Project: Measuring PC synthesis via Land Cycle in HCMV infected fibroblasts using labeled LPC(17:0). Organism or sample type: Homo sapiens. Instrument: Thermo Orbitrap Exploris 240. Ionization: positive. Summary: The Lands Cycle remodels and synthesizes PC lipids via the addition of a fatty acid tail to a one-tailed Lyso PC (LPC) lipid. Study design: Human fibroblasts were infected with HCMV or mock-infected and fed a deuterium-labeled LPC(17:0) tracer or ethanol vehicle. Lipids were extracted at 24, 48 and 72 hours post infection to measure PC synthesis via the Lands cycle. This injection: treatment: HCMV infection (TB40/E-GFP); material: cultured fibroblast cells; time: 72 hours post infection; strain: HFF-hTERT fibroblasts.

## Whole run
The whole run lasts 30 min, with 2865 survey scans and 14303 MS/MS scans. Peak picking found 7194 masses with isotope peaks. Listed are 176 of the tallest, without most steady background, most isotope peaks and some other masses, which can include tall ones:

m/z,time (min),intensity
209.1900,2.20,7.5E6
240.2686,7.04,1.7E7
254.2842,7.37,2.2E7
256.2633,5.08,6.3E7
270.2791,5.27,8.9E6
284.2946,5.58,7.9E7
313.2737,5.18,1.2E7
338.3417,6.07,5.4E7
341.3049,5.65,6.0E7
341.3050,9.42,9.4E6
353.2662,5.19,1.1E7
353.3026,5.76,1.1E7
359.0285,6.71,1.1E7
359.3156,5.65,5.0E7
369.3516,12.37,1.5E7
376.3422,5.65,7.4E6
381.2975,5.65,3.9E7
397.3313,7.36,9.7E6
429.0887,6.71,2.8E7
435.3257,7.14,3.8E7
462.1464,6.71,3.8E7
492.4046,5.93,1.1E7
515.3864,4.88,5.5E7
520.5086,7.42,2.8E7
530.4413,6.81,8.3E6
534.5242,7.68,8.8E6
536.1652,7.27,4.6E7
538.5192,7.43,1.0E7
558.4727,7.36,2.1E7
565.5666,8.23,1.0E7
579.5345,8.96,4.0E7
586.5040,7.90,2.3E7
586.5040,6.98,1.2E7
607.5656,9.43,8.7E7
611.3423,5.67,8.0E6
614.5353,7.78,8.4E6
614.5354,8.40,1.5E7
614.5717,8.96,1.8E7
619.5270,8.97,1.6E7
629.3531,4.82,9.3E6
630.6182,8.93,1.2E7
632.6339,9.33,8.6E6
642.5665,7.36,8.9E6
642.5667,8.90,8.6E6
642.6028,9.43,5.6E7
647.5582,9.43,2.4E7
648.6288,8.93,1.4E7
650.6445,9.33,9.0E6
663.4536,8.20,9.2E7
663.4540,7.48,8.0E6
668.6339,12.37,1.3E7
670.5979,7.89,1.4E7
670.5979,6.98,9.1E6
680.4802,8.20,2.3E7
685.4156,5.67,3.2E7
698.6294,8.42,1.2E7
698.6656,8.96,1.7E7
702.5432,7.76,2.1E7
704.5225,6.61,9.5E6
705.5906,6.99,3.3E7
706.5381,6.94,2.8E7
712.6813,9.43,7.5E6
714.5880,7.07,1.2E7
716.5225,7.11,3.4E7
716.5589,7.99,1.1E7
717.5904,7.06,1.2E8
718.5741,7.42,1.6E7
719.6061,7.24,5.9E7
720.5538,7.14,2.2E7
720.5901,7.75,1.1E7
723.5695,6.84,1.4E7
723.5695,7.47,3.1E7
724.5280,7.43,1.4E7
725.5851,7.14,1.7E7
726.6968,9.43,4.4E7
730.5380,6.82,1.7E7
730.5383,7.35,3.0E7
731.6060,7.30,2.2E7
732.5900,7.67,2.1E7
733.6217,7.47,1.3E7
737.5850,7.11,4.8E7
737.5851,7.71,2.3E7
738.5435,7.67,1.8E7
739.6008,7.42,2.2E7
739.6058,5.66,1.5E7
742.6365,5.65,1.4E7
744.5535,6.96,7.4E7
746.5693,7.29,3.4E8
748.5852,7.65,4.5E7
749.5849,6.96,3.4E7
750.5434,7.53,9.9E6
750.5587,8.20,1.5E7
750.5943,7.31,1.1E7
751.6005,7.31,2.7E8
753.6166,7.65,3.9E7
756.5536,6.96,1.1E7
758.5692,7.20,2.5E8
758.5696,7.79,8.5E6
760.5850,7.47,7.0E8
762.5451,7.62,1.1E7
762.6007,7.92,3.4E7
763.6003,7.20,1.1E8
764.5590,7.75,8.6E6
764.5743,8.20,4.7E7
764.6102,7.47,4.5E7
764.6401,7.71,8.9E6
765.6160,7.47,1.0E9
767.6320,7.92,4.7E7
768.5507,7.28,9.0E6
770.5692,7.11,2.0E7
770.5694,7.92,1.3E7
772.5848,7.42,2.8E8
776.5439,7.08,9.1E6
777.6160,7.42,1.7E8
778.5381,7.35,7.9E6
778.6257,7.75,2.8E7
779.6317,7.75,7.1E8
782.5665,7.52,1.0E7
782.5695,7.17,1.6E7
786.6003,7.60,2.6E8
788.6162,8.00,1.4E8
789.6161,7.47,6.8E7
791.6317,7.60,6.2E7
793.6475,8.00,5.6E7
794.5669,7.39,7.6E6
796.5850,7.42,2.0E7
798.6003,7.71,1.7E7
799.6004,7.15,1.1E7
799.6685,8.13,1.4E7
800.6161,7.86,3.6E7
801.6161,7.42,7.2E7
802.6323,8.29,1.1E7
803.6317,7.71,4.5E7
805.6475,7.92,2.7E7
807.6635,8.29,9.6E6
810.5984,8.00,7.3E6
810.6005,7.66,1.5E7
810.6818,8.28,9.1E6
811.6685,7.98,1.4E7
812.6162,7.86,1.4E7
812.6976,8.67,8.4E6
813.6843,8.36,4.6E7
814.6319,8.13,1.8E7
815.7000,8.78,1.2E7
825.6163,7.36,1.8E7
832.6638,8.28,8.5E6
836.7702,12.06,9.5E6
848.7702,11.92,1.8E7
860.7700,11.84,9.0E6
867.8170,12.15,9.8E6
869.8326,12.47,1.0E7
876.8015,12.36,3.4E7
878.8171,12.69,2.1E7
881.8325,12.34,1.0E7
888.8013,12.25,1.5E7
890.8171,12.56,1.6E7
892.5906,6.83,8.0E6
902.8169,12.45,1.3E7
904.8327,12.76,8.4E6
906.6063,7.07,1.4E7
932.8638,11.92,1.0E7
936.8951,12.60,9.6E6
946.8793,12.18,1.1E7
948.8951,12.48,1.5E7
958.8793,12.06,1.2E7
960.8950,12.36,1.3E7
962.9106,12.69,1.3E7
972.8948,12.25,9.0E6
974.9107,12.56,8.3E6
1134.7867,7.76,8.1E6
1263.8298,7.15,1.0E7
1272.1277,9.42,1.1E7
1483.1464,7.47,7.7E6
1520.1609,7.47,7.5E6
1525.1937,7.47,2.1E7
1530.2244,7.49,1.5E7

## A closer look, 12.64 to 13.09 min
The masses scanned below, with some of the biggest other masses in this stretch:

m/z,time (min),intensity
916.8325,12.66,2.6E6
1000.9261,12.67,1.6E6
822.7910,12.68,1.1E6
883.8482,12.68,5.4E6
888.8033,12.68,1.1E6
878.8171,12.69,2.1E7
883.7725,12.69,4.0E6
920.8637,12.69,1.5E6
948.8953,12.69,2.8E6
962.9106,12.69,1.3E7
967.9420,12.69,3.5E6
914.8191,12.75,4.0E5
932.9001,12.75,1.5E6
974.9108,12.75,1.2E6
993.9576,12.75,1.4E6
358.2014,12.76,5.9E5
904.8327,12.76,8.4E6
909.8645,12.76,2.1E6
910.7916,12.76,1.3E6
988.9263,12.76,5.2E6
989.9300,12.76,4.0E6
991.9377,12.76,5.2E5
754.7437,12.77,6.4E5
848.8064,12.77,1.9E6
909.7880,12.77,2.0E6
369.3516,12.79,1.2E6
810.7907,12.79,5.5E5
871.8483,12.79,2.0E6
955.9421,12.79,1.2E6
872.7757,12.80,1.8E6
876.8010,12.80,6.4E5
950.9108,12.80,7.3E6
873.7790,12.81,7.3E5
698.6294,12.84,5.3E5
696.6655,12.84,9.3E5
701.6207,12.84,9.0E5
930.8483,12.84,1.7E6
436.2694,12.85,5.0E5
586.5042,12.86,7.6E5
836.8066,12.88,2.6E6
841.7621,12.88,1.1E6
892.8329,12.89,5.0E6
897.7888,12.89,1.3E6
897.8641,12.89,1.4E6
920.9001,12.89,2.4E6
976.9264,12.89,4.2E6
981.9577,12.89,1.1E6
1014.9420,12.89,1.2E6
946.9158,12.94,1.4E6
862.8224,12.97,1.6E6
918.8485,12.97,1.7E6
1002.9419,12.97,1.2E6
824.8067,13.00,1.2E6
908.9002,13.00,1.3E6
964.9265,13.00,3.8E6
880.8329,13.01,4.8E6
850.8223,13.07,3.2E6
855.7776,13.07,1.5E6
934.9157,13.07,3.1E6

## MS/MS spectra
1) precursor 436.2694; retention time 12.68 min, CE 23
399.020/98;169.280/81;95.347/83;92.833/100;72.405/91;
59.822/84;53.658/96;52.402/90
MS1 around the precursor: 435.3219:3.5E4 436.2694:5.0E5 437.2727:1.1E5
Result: Ion formula probably C24H38NO6+. Another ion of the same compound would help confirm this. Some main peaks are unassigned, so the spectrum may be mixed.

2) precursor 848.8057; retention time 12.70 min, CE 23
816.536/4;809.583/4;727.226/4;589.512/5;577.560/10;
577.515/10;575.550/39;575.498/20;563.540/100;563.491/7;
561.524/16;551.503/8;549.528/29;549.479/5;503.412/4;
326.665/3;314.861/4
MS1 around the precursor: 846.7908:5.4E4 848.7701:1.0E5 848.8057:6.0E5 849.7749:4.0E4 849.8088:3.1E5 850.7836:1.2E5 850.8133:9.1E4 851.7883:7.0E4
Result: Ion formula probably C54H106NO5+. Estimated probability 0.67.
Peak formulas, by exact mass:
- m/z 563.540 C37H71O3+
- m/z 561.524 C37H69O3+
- m/z 551.503 C35H67O4+

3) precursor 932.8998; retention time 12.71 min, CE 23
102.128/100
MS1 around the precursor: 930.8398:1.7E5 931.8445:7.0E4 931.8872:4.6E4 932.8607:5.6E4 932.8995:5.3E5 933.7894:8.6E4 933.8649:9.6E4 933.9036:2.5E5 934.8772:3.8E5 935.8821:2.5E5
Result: Ion formula probably C60H118NO5+. Another ion of the same compound would help confirm this. Estimated probability 0.86.
Peak formulas, by exact mass:
- m/z 102.128 C6H16N+

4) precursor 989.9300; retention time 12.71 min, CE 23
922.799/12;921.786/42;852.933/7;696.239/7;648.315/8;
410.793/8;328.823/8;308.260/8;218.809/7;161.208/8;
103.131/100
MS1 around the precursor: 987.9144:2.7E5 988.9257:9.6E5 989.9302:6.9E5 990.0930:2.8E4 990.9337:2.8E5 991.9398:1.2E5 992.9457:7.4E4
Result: Ion formula probably C63H122NO6+. The selected precursor is its M+1 isotope peak.

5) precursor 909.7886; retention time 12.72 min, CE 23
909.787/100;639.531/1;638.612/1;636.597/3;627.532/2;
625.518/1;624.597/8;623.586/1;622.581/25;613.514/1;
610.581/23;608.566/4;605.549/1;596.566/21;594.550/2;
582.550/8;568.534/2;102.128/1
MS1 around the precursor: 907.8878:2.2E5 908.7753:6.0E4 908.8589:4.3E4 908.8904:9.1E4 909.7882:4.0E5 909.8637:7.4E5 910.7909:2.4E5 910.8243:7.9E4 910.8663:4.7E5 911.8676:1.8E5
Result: Ion formula probably C57H106NaO6+. The spectrum may be mixed.

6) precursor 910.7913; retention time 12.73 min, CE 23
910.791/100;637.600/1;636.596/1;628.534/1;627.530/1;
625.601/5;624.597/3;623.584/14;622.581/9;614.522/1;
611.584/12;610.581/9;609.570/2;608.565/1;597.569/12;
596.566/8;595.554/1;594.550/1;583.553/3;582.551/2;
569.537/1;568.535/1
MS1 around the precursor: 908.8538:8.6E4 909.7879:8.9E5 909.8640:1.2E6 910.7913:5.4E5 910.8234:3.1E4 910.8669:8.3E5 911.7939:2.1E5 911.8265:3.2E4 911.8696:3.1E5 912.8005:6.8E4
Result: Ion formula probably C57H106NaO6+. The selected precursor is its M+1 isotope peak. The spectrum may be mixed.

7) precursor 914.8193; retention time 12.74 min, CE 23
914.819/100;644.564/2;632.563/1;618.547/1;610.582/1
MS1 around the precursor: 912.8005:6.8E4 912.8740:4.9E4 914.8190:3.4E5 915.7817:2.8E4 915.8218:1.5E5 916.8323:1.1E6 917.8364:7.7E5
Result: Ion formula C58H108NO6+; adduct and structure open. This scan alone may not settle the call.

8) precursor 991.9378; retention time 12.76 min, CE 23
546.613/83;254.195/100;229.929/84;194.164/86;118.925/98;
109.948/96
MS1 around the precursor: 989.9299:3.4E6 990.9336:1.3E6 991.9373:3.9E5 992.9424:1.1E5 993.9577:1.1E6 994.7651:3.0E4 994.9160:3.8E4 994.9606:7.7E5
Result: Ion formula probably C62H123N2O6+. Another ion of the same compound would help confirm this. Some main peaks are unassigned, so the spectrum may be mixed.

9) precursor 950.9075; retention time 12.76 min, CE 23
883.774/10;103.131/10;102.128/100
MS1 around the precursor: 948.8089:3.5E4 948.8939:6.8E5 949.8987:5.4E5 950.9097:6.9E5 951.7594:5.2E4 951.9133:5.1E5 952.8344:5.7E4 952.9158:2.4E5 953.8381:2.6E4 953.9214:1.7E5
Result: Ion formula probably C60H120NO6+. This scan alone may not settle the call. Estimated probability 0.85.

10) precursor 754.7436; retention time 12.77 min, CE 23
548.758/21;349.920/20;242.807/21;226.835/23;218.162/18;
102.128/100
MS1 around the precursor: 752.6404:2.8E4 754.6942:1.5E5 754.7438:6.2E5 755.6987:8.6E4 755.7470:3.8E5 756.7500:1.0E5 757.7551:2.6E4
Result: Ion formula probably C51H96NO2+. Some main peaks are unassigned, so the spectrum may be mixed.

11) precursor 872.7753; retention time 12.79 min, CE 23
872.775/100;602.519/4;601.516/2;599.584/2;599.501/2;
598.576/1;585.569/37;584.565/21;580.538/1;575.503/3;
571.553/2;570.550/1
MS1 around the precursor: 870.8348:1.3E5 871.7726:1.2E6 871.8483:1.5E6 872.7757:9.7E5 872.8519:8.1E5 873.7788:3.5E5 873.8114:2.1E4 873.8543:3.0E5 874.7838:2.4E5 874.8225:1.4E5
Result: Ion formula C54H104NaO6+; adduct and structure open. The selected precursor is its M+1 isotope peak.

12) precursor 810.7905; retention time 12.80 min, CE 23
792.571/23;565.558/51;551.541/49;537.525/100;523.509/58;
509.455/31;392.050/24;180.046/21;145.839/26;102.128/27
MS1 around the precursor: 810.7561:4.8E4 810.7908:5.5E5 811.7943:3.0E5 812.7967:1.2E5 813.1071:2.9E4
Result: Ion formula probably C51H104NO5+. Estimated probability 0.86. Class: Glycerolipids.
Peak formulas, by exact mass:
- m/z 551.541 C36H71O3+
- m/z 537.525 C35H69O3+
- m/z 523.509 C34H67O3+

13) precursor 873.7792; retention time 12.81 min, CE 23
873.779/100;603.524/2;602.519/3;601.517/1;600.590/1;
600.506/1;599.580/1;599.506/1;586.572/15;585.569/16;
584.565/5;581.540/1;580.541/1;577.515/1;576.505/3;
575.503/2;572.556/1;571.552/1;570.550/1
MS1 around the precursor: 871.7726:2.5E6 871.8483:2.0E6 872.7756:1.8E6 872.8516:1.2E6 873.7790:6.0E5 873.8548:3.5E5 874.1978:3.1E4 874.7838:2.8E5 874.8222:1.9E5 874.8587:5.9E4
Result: Ion formula probably C54H104NaO6+. The selected precursor is its M+2 isotope peak.

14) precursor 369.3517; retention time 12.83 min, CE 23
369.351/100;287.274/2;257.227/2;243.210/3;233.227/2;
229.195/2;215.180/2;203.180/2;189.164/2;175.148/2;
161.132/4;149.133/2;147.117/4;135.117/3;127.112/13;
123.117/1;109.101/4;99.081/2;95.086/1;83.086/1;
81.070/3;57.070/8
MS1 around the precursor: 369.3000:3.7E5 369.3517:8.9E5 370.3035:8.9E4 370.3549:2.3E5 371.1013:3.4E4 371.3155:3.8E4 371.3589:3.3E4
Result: Ion formula C27H45+; adduct and structure open. Estimated probability 1.00.
Peak formulas, by exact mass:
- m/z 369.351 C27H45+ precursor
- m/z 287.274 C21H35+
- m/z 257.227 C19H29+
- m/z 243.210 C18H27+
- m/z 233.227 C17H29+
- m/z 229.195 C17H25+
- m/z 215.180 C16H23+
- m/z 203.180 C15H23+
- m/z 189.164 C14H21+
- m/z 175.148 C13H19+
- m/z 161.132 C12H17+
- m/z 149.133 C11H17+
- m/z 147.117 C11H15+
- m/z 135.117 C10H15+
- m/z 123.117 C9H15+
- m/z 109.101 C8H13+
- m/z 95.086 C7H11+
- m/z 83.086 C6H11+
- m/z 81.070 C6H9+
- m/z 57.070 C4H9+

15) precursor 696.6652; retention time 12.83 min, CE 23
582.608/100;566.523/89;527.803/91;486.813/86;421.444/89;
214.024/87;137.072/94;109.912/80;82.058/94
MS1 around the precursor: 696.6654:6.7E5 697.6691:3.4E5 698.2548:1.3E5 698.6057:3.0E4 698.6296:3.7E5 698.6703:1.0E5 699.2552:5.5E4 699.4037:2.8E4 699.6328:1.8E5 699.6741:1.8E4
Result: Ion formula probably C47H86NO2+. This scan alone may not settle the call. Some main peaks are unassigned, so the spectrum may be mixed.

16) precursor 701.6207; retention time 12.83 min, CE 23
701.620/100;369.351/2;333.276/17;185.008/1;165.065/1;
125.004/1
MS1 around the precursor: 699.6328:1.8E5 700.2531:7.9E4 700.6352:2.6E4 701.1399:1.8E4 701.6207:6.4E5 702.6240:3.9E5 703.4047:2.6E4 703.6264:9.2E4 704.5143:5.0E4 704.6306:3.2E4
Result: A weak lead: CE 20:1, C47H82O2, [M+Na]+. This scan alone may not settle the call. Estimated probability 0.59.
Peak formulas, by exact mass:
- m/z 701.620 C47H82NaO2+ precursor
- m/z 369.351 C27H45+
- m/z 333.276 C20H38NaO2+

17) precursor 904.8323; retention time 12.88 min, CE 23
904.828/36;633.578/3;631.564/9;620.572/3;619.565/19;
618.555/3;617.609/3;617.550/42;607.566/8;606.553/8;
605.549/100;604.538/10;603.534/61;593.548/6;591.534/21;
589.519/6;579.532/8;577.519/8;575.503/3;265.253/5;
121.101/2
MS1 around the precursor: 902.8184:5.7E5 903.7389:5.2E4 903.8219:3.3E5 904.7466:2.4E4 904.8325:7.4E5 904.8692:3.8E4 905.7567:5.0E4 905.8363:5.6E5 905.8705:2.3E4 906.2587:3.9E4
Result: triacylglycerol; TG 54:2; C57H106O6; [M+NH4]+.
Peak formulas, by exact mass:
- m/z 904.828 C57H110NO6+ precursor
- m/z 631.564 C41H75O4+
- m/z 619.565 C40H75O4+
- m/z 617.550 C40H73O4+
- m/z 607.566 C39H75O4+
- m/z 605.549 C39H73O4+
- m/z 603.534 C39H71O4+
- m/z 591.534 C38H71O4+
- m/z 589.519 C38H69O4+
- m/z 577.519 C37H69O4+
- m/z 265.253 C18H33O+

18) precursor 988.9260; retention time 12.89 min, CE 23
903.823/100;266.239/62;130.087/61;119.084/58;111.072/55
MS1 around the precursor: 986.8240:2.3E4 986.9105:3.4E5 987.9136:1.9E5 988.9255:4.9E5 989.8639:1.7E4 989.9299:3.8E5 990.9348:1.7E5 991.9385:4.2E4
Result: Ion formula probably C63H122NO6+.

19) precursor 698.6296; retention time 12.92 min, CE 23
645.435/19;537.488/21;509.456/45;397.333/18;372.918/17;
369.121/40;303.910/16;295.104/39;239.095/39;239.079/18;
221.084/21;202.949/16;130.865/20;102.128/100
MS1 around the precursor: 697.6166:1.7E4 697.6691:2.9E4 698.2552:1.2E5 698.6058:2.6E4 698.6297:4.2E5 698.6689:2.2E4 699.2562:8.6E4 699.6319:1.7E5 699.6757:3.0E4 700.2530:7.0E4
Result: Ion formula C42H84NO6+; adduct and structure open.

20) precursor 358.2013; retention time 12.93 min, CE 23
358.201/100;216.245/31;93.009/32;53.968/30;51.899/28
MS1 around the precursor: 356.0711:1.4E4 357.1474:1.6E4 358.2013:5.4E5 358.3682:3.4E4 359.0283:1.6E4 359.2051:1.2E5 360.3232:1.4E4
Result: Ion formula C21H28NO4+; adduct and structure open. This scan alone may not settle the call.

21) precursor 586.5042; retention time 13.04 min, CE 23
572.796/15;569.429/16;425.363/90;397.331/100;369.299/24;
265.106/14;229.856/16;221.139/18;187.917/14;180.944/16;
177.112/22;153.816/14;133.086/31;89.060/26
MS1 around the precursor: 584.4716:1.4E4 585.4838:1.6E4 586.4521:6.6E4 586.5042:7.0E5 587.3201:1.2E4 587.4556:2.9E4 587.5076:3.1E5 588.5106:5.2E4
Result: Ion formula probably C34H68NO6+.
Peak formulas, by exact mass:
- m/z 425.363 C26H49O4+
- m/z 397.331 C24H45O4+
- m/z 369.299 C22H41O4+

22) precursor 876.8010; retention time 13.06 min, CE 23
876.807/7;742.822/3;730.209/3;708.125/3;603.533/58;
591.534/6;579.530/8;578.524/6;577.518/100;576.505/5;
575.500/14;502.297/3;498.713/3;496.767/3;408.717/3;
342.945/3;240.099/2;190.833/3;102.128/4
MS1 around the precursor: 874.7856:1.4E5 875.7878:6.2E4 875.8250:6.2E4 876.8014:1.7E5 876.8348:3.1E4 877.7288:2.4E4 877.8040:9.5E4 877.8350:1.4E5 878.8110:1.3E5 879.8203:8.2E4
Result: Lipid: TG 52:2 (C55H102O6, [M+NH4]+).
Peak formulas, by exact mass:
- m/z 876.807 C55H106NO6+ precursor
- m/z 603.533 C39H71O4+
- m/z 591.534 C38H71O4+
- m/z 577.518 C37H69O4+
- m/z 102.128 C6H16N+

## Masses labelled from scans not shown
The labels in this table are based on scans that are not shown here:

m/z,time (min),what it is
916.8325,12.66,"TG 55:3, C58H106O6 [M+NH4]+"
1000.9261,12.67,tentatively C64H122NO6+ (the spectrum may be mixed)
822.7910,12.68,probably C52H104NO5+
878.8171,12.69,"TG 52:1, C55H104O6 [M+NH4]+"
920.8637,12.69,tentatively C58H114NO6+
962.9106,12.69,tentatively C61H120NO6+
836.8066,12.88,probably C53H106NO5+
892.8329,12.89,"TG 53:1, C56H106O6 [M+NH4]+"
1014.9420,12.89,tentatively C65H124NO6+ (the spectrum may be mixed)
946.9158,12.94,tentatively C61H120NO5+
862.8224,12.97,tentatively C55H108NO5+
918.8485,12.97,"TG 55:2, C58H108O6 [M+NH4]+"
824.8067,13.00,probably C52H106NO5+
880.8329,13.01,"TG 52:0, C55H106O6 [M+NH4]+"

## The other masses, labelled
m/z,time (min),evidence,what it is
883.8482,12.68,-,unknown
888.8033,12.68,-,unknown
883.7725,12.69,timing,probably [M+Na]+ of the molecule that gives 878.8171 (TG 52:1)
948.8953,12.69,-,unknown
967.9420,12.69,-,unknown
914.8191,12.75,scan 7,probably C58H108NO6+
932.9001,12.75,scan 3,tentatively C60H118NO5+
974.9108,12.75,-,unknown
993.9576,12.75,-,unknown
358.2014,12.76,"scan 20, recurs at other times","probably C21H28NO4+ (perhaps background, or a peak's tail)"
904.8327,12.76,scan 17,"TG 54:2, C57H106O6 [M+NH4]+"
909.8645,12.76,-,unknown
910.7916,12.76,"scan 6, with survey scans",probably an isotope peak of 909.7880
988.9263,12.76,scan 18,tentatively C63H122NO6+
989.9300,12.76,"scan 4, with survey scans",probably an isotope peak of 988.9263
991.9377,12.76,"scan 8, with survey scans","probably an isotope peak of 988.9263, and not the ion that its scan alone suggests"
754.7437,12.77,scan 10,tentatively C51H96NO2+ (the spectrum may be mixed)
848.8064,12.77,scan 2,tentatively C54H106NO5+
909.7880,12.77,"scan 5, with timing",probably [M+Na]+ of the molecule that gives 904.8327 (TG 54:2)
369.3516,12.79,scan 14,C27H45+
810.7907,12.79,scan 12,tentatively C51H104NO5+
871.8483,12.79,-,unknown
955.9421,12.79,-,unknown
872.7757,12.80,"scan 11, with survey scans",probably an isotope peak of 871.7726
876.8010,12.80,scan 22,"TG 52:2, C55H102O6 [M+NH4]+"
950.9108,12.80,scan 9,tentatively C60H120NO6+
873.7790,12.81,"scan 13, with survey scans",probably an isotope peak of 871.7726
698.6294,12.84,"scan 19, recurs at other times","probably C42H84NO6+ (perhaps background, or a peak's tail)"
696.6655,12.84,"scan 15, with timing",probably [M+NH4]+ of the molecule that gives 701.6207 (tentatively CE 20:1)
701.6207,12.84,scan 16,"tentatively CE 20:1, C47H82O2 [M+Na]+"
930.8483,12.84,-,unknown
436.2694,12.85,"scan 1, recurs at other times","tentatively C24H38NO6+ (the spectrum may be mixed) (perhaps background, or a peak's tail)"
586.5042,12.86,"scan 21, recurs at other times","tentatively C34H68NO6+ (perhaps background, or a peak's tail)"
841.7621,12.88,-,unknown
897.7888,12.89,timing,probably [M+Na]+ of the molecule that gives 892.8329 (TG 53:1)
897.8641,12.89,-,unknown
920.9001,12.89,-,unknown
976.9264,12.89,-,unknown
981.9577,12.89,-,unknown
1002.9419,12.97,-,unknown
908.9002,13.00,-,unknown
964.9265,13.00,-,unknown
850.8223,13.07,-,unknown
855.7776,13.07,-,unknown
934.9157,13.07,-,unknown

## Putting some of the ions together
- At 12.69 min, 2 masses probably come from one molecule, TG 52:1 (C55H104O6): 878.8171 [M+NH4]+ and 883.7725 [M+Na]+.
- At 12.76 min, 2 masses probably come from one molecule, TG 54:2 (C57H106O6): 904.8327 [M+NH4]+ and 909.7880 [M+Na]+.
- At 12.84 min, 2 masses probably come from one molecule, tentatively CE 20:1 (C47H82O2): 701.6207 [M+Na]+ and 696.6655 [M+NH4]+.
- At 12.89 min, 2 masses probably come from one molecule, TG 53:1 (C56H106O6): 892.8329 [M+NH4]+ and 897.7888 [M+Na]+.